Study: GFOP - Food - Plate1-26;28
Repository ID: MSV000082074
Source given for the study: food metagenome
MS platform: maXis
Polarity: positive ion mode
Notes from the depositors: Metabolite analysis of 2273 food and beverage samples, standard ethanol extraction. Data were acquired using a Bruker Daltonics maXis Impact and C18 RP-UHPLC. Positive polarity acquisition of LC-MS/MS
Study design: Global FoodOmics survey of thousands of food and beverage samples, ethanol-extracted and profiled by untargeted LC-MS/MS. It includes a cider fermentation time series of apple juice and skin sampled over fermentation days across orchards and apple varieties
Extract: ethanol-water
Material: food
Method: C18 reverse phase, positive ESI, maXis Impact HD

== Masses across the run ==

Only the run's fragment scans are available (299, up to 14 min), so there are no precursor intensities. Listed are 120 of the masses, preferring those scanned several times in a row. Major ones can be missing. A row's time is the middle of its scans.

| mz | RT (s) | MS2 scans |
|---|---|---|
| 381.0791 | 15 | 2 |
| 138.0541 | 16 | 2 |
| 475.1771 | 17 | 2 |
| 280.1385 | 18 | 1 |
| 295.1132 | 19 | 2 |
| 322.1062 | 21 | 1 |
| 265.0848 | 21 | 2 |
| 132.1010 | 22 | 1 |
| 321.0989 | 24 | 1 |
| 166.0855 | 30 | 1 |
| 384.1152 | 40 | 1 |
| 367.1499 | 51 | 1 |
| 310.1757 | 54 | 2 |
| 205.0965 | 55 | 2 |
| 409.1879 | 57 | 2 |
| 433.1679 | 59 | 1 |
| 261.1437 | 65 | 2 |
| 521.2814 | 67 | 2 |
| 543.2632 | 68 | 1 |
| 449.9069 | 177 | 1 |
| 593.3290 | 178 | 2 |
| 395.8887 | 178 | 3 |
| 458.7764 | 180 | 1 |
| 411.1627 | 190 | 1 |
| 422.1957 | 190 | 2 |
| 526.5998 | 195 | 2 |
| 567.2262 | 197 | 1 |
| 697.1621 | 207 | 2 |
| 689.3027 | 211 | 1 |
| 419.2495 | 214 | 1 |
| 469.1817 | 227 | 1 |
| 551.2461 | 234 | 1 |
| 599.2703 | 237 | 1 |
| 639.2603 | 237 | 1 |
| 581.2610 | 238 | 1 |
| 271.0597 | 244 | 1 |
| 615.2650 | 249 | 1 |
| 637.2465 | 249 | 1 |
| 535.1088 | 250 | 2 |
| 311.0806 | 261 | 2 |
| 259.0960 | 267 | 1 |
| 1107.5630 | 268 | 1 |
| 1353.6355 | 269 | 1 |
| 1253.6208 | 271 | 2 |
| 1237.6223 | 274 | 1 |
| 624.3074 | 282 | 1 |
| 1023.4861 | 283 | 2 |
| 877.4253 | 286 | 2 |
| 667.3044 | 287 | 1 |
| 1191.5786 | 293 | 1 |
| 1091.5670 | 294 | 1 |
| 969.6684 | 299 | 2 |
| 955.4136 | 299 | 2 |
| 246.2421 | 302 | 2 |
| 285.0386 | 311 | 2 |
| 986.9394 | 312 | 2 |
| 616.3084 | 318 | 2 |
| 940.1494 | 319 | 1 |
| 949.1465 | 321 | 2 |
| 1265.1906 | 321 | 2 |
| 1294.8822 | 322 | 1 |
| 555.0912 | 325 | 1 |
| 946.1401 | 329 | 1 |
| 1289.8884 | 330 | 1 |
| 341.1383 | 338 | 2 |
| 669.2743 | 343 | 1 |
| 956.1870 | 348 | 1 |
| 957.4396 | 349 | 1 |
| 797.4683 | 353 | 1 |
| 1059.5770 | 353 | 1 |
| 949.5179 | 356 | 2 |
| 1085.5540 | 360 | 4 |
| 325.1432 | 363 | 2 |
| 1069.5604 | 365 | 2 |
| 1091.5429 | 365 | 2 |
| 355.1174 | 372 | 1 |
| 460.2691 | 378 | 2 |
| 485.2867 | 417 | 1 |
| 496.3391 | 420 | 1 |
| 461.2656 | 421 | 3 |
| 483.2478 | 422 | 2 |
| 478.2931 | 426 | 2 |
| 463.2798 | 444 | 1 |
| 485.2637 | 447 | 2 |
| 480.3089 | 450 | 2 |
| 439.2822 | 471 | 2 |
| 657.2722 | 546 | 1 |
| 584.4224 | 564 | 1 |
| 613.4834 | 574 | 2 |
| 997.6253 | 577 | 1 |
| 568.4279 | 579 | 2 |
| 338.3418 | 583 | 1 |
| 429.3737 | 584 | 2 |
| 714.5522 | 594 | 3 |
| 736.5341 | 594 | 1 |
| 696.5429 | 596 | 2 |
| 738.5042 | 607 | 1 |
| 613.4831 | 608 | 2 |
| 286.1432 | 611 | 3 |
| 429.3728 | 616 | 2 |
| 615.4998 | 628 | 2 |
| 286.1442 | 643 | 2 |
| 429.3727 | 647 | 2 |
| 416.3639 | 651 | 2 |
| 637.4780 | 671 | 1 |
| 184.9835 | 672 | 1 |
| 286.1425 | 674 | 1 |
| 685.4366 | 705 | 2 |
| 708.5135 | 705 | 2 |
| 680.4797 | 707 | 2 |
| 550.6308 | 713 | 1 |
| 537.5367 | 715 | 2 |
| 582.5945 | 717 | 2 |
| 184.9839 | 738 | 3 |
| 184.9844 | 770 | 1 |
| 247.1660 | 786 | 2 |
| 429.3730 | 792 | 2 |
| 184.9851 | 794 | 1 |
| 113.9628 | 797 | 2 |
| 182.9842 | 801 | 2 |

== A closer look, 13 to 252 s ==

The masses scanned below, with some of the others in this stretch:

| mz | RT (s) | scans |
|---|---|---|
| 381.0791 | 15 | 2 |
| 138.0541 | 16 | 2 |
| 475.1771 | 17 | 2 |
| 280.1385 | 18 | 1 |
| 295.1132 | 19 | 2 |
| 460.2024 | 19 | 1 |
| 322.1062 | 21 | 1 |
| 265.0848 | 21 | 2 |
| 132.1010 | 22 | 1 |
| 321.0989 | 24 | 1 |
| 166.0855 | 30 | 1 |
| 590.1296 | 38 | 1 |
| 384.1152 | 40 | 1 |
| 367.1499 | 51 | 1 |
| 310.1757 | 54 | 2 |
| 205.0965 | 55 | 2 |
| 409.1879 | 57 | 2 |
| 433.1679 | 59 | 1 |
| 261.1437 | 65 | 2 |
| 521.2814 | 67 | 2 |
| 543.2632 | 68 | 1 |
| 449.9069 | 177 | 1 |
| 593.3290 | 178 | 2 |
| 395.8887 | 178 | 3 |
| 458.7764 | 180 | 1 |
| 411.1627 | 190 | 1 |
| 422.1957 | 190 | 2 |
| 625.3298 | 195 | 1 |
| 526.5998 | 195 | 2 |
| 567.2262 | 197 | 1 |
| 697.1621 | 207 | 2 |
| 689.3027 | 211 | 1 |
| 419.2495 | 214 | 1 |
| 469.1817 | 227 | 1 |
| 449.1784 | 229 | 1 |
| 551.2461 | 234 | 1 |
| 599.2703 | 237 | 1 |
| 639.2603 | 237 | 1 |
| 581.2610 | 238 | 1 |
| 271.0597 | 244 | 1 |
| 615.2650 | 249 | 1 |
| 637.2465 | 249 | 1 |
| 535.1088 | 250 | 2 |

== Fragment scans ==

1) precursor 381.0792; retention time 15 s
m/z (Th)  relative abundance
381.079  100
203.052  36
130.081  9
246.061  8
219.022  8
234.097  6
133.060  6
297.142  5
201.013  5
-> Ion formula probably C15H18NaO10+.

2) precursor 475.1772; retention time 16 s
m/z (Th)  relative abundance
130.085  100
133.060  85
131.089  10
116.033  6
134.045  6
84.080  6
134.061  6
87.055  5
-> Low-mass fragments fit 116.033 C4H6NO3+, 87.055 C3H7N2O+, 84.080 C5H10N+.

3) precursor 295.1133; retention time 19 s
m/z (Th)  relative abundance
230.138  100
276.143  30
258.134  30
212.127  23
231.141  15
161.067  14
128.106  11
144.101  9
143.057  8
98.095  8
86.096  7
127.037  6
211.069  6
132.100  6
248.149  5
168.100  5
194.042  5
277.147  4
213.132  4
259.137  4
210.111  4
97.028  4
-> Ion formula C10H19N2O8+; adduct and structure open. This scan alone may not settle the call. Some main peaks are unassigned, so the spectrum may be mixed.

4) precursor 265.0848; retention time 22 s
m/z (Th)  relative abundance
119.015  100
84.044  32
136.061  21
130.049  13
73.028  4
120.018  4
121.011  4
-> [M+H]+ of C9H16N2O5S, probably Glutamyl-S-methylcysteine, CSCC(NC(=O)CCC(N)C(=O)O)C(=O)O. Estimated probability 0.71. Class: Carboxylic acids and derivatives.
Structure candidates for C9H16N2O5S [M+H]+, most likely first: 0.71 Glutamyl-S-methylcysteine, CSCC(NC(=O)CCC(N)C(=O)O)C(=O)O; 0.29 none of these
Peak formulas, by exact mass: m/z 73.028 C3H5O2+; m/z 84.044 C4H6NO+; m/z 119.015 C4H7O2S+ (*C(CSC)C(=O)O); m/z 130.049 C5H8NO3+ (*C(=O)CCC(N)C(=O)O)

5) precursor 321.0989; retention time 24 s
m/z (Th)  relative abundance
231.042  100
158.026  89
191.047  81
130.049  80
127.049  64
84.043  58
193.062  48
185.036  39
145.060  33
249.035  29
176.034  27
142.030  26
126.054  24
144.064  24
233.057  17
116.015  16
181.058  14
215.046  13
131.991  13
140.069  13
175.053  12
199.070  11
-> Low-mass fragments fit 130.049 C5H8NO3+, 127.049 C5H7N2O2+, 84.043 C4H6NO+. Often a marker: 84.043 (glutamate or glutamine fragment); isomers are possible.

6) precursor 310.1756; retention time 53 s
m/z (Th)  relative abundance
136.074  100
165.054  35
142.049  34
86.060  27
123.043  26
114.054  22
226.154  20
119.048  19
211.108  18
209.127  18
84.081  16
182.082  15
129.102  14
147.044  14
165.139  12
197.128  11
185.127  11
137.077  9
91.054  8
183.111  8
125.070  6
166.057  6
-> Ion C15H24N3O4+, likely [M+H]+ of C15H23N3O4; structure open. This scan alone may not settle the call. Estimated probability 0.75.
Structure candidates for C15H23N3O4 [M+H]+, most likely first: 0.28 Pro-Pro-Pro, O=C(O)C1CCCN1C(=O)C1CCCN1C(=O)C1CCCN1; 0.72 none of these
Peak formulas, by exact mass: m/z 84.081 C5H10N+; m/z 86.060 C4H8NO+; m/z 91.054 C7H7+; m/z 114.054 C5H8NO2+; m/z 119.048 C8H7O+; m/z 123.043 C7H7O2+; m/z 125.070 C6H9N2O+; m/z 129.102 C6H13N2O+; m/z 136.074 C8H10NO+; m/z 142.049 C6H8NO3+; m/z 147.044 C9H7O2+; m/z 165.054 C9H9O3+; m/z 165.139 C10H17N2+; m/z 183.111 C9H15N2O2+; m/z 185.127 C9H17N2O2+; m/z 197.128 C10H17N2O2+; m/z 209.127 C11H17N2O2+; m/z 226.154 C11H20N3O2+

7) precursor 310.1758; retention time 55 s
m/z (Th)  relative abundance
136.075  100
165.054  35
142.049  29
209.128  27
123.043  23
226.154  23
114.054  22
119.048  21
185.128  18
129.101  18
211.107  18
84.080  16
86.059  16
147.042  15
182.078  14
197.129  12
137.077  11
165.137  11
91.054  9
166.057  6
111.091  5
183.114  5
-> Tentative formulas, best first: C15H24N3O4+, score 0.53. If right, neutral C15H23N3O4, [M+H]+. If C15H24N3O4+: peaks explained: 226.154 C11H20N3O2+, 211.107 C10H15N2O3+, 209.128 C11H17N2O2+, 185.128 C9H17N2O2+, 165.137 C10H17N2+, 165.054 C9H9O3+, 142.049 C6H8NO3+, 136.075 C8H10NO+, 129.101 C6H13N2O+, 123.043 C7H7O2+, 119.048 C8H7O+, 114.054 C5H8NO2+, 111.091 C6H11N2+, 91.054 C7H7+, 86.059 C4H8NO+, 84.080 C5H10N+.

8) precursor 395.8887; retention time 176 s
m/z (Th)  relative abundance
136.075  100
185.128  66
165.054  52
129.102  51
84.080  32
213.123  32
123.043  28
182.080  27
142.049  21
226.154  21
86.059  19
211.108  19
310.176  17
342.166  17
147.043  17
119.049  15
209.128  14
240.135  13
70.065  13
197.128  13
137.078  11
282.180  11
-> Low-mass fragments fit 142.049 C6H8NO3+, 129.102 C6H13N2O+, 86.059 C4H8NO+, 84.080 C5H10N+, 70.065 C4H8N+. Often a marker: 84.080 (lysine or pipecolate immonium); isomers are possible.

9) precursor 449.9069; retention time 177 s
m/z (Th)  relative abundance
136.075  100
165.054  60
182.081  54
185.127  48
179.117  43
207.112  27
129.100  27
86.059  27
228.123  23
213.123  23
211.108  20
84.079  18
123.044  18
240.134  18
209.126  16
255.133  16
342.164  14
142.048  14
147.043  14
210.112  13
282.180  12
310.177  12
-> Low-mass fragments fit 136.075 C8H10NO+, 123.044 C7H7O2+, 86.059 C4H8NO+, 84.079 C5H10N+. Often a marker: 136.075 (tyrosine immonium), 84.079 (lysine or pipecolate immonium); isomers are possible.

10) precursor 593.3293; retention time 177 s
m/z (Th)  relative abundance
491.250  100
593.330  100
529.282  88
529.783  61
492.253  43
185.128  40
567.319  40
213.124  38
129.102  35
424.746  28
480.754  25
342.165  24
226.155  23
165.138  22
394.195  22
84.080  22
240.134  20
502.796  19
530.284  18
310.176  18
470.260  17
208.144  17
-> Low-mass fragments fit 165.138 C10H17N2+, 84.080 C5H10N+. Often a marker: 84.080 (lysine or pipecolate immonium); isomers are possible.

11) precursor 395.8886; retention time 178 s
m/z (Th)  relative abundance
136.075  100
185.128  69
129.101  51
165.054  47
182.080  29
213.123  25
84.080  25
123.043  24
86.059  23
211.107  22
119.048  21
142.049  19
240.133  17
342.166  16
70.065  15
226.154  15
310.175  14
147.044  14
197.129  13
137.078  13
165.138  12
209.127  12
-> Low-mass fragments fit 165.138 C10H17N2+, 142.049 C6H8NO3+, 86.059 C4H8NO+, 84.080 C5H10N+, 70.065 C4H8N+. Often a marker: 84.080 (lysine or pipecolate immonium), 70.065 (proline immonium); isomers are possible.

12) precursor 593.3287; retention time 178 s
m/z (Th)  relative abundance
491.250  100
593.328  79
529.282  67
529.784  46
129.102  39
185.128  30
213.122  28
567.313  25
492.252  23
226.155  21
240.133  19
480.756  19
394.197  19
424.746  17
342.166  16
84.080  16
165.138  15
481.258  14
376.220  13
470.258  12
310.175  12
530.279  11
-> Low-mass fragments fit 165.138 C10H17N2+, 84.080 C5H10N+. Often a marker: 84.080 (lysine or pipecolate immonium); isomers are possible.

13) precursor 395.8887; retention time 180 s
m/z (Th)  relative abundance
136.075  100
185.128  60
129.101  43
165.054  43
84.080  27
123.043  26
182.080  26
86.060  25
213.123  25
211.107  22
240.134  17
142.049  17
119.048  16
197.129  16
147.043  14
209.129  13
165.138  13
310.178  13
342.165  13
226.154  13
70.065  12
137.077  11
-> Low-mass fragments fit 165.138 C10H17N2+, 142.049 C6H8NO3+, 86.060 C4H8NO+, 84.080 C5H10N+, 70.065 C4H8N+. Often a marker: 84.080 (lysine or pipecolate immonium); isomers are possible.

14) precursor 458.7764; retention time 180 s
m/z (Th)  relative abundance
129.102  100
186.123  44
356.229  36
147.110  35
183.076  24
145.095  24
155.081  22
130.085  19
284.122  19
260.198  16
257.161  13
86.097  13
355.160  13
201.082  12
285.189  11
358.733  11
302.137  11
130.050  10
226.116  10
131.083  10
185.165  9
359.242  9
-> Low-mass fragments fit 130.050 C5H8NO3+, 129.102 C6H13N2O+.

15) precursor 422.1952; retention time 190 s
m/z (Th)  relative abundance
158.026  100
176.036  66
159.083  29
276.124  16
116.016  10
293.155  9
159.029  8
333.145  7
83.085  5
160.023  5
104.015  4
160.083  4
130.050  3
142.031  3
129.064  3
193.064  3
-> Ion C17H32N3O7S+, likely [M+H]+ of C17H31N3O7S; structure open. Estimated probability 0.73.
Peak formulas, by exact mass: m/z 83.085 C6H11+; m/z 116.016 C4H6NOS+; m/z 158.026 C6H8NO2S+; m/z 159.083 C8H15OS+; m/z 160.023 C5H6NO5+; m/z 276.124 C12H22NO4S+; m/z 333.145 C14H25N2O5S+

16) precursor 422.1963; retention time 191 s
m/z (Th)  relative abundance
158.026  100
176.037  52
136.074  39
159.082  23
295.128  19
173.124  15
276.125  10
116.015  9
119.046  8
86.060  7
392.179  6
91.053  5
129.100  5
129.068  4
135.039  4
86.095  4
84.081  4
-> Ion formula probably C17H32N3O7S+. This scan alone may not settle the call. Estimated probability 0.72.
Peak formulas, by exact mass: m/z 86.060 C4H8NO+; m/z 135.039 C3H7N2O4+; m/z 158.026 C6H8NO2S+; m/z 176.037 C6H10NO3S+; m/z 276.125 C12H22NO4S+; m/z 295.128 C14H19N2O5+

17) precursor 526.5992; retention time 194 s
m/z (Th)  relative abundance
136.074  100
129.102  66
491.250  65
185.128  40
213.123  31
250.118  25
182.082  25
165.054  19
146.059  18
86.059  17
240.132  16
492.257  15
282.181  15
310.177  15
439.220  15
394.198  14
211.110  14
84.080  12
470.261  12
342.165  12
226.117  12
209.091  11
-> Low-mass fragments fit 129.102 C6H13N2O+, 86.059 C4H8NO+, 84.080 C5H10N+.

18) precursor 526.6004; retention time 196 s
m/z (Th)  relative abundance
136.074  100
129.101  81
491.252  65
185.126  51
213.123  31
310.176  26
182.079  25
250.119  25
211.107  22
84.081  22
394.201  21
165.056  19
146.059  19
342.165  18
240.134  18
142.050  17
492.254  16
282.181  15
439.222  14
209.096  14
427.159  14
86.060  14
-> Low-mass fragments fit 86.060 C4H8NO+, 84.081 C5H10N+. Often a marker: 84.081 (lysine or pipecolate immonium); isomers are possible.

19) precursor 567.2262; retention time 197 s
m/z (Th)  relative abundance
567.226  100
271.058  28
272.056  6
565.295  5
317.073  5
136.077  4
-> Ion C22H40NaO15+, likely [M+Na]+ of C22H40O15; structure open. Another ion of the same compound would help confirm this. Estimated probability 0.78.
Peak formulas, by exact mass: m/z 271.058 C15H11O5+; m/z 567.226 precursor

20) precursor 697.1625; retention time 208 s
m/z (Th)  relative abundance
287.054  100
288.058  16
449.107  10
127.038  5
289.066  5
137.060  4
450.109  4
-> Ion C30H33O19+, likely [M+H]+ of C30H32O19; structure open. Estimated probability 0.84. Class: Flavonoids.
Peak formulas, by exact mass: m/z 127.038 C6H7O3+; m/z 137.060 C8H9O2+; m/z 287.054 C15H11O6+; m/z 449.107 C21H21O11+

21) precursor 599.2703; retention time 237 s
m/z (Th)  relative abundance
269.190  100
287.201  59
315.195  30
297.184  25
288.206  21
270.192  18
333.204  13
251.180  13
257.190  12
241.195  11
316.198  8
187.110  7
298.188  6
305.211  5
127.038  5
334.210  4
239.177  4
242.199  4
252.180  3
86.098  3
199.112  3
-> Ion C29H43O13+, likely [M+H]+ of C29H42O13; structure open. Estimated probability 0.78. Class: Prenol lipids.
Peak formulas, by exact mass: m/z 127.038 C6H7O3+; m/z 187.110 C13H15O+; m/z 241.195 C18H25+; m/z 269.190 C19H25O+; m/z 297.184 C20H25O2+; m/z 305.211 C19H29O3+; m/z 315.195 C20H27O3+; m/z 333.204 C20H29O4+

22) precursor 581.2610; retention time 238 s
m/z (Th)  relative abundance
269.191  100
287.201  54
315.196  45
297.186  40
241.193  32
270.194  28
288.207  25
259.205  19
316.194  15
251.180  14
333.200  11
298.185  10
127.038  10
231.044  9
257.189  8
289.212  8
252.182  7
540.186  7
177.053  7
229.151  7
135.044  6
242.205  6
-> Elutes with scan 21, and the two masses fit one molecule, C29H42O13, as [M+H]+ there and [M+H-H2O]+ here. The ion is then C29H41O12+.

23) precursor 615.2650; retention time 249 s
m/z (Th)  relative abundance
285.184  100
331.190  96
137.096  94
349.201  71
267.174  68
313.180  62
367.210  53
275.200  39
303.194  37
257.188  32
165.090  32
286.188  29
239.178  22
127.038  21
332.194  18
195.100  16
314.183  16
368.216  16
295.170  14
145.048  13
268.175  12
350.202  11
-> Ion C29H43O14+, likely [M+H]+ of C29H42O14; structure open. Estimated probability 0.79.
Peak formulas, by exact mass: m/z 127.038 C6H7O3+; m/z 137.096 C9H13O+; m/z 145.048 C6H9O4+; m/z 165.090 C10H13O2+; m/z 195.100 C11H15O3+; m/z 239.178 C18H23+; m/z 257.188 C18H25O+; m/z 267.174 C19H23O+; m/z 275.200 C18H27O2+; m/z 285.184 C19H25O2+; m/z 303.194 C19H27O3+; m/z 331.190 C20H27O4+; m/z 349.201 C20H29O5+; m/z 367.210 C20H31O6+

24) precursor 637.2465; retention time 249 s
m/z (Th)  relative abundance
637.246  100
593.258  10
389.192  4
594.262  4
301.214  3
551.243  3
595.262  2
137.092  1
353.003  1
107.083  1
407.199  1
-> Elutes with scan 23, and the two masses fit one molecule, C29H42O14, as [M+H]+ there and [M+Na]+ here. The ion is then C29H42NaO14+.

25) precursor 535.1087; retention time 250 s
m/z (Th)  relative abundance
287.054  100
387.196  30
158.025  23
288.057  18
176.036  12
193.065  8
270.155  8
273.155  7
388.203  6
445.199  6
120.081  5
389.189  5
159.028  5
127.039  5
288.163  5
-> Ion C24H23O14+, likely [M+H]+ of C24H22O14; structure open. This scan alone may not settle the call. Estimated probability 0.71.
Peak formulas, by exact mass: m/z 193.065 C14H9O+; m/z 287.054 C15H11O6+

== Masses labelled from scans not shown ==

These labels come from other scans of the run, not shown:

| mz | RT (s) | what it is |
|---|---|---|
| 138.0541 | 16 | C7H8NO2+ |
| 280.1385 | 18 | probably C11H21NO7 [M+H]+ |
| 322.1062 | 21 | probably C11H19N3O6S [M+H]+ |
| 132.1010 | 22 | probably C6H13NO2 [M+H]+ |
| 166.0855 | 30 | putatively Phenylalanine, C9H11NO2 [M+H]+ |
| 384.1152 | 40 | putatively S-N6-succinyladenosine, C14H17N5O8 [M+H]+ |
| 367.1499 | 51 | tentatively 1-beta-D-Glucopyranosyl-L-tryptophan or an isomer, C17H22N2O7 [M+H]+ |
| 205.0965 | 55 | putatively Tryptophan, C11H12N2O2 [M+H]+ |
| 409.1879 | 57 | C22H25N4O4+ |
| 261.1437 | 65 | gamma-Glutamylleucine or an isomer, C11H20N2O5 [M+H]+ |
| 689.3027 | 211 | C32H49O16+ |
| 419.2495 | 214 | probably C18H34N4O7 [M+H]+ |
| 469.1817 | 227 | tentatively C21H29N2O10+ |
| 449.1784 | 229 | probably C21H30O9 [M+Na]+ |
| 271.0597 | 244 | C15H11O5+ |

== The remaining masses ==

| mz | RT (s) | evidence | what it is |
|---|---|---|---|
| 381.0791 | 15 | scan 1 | tentatively C15H18NaO10+ |
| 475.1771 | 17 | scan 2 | unknown |
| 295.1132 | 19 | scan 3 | probably C10H19N2O8+ (the spectrum may be mixed) |
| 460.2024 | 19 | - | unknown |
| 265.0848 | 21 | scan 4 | likely Glutamyl-S-methylcysteine, C9H16N2O5S [M+H]+ |
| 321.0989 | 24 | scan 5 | unknown |
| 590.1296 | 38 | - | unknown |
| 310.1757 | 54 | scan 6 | probably C15H23N3O4 [M+H]+ |
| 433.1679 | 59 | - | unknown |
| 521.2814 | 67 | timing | probably [2M+H]+ of the molecule that gives 261.1437 (gamma-Glutamylleucine or an isomer) |
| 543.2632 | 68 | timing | probably [2M+Na]+ of the molecule that gives 261.1437 (gamma-Glutamylleucine or an isomer) |
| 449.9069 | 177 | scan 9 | unknown |
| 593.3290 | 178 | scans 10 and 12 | unknown |
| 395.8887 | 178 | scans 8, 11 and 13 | unknown |
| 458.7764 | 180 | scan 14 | unknown |
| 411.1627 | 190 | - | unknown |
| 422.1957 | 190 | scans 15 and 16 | probably C17H31N3O7S [M+H]+ |
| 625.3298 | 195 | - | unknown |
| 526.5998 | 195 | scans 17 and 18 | unknown |
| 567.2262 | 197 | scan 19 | probably C22H40O15 [M+Na]+ |
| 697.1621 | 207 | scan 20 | probably C30H32O19 [M+H]+ |
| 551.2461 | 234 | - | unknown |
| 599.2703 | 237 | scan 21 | probably C29H42O13 [M+H]+ |
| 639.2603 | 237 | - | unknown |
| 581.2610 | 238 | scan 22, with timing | probably [M+H-H2O]+ of the molecule that gives 599.2703 (C29H42O13) |
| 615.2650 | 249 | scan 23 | probably C29H42O14 [M+H]+ |
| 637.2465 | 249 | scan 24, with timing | probably [M+Na]+ of the molecule that gives 615.2650 (C29H42O14) |
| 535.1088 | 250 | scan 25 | probably C24H22O14 [M+H]+ |

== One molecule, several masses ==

- At 65 s, 3 masses probably come from one molecule, gamma-Glutamylleucine or an isomer (C11H20N2O5): 261.1437 [M+H]+, 521.2814 [2M+H]+ and 543.2632 [2M+Na]+.
- At 237 s, 2 masses probably come from one molecule, C29H42O13: 599.2703 [M+H]+ and 581.2610 [M+H-H2O]+.
- At 249 s, 2 masses probably come from one molecule, C29H42O14: 615.2650 [M+H]+ and 637.2465 [M+Na]+.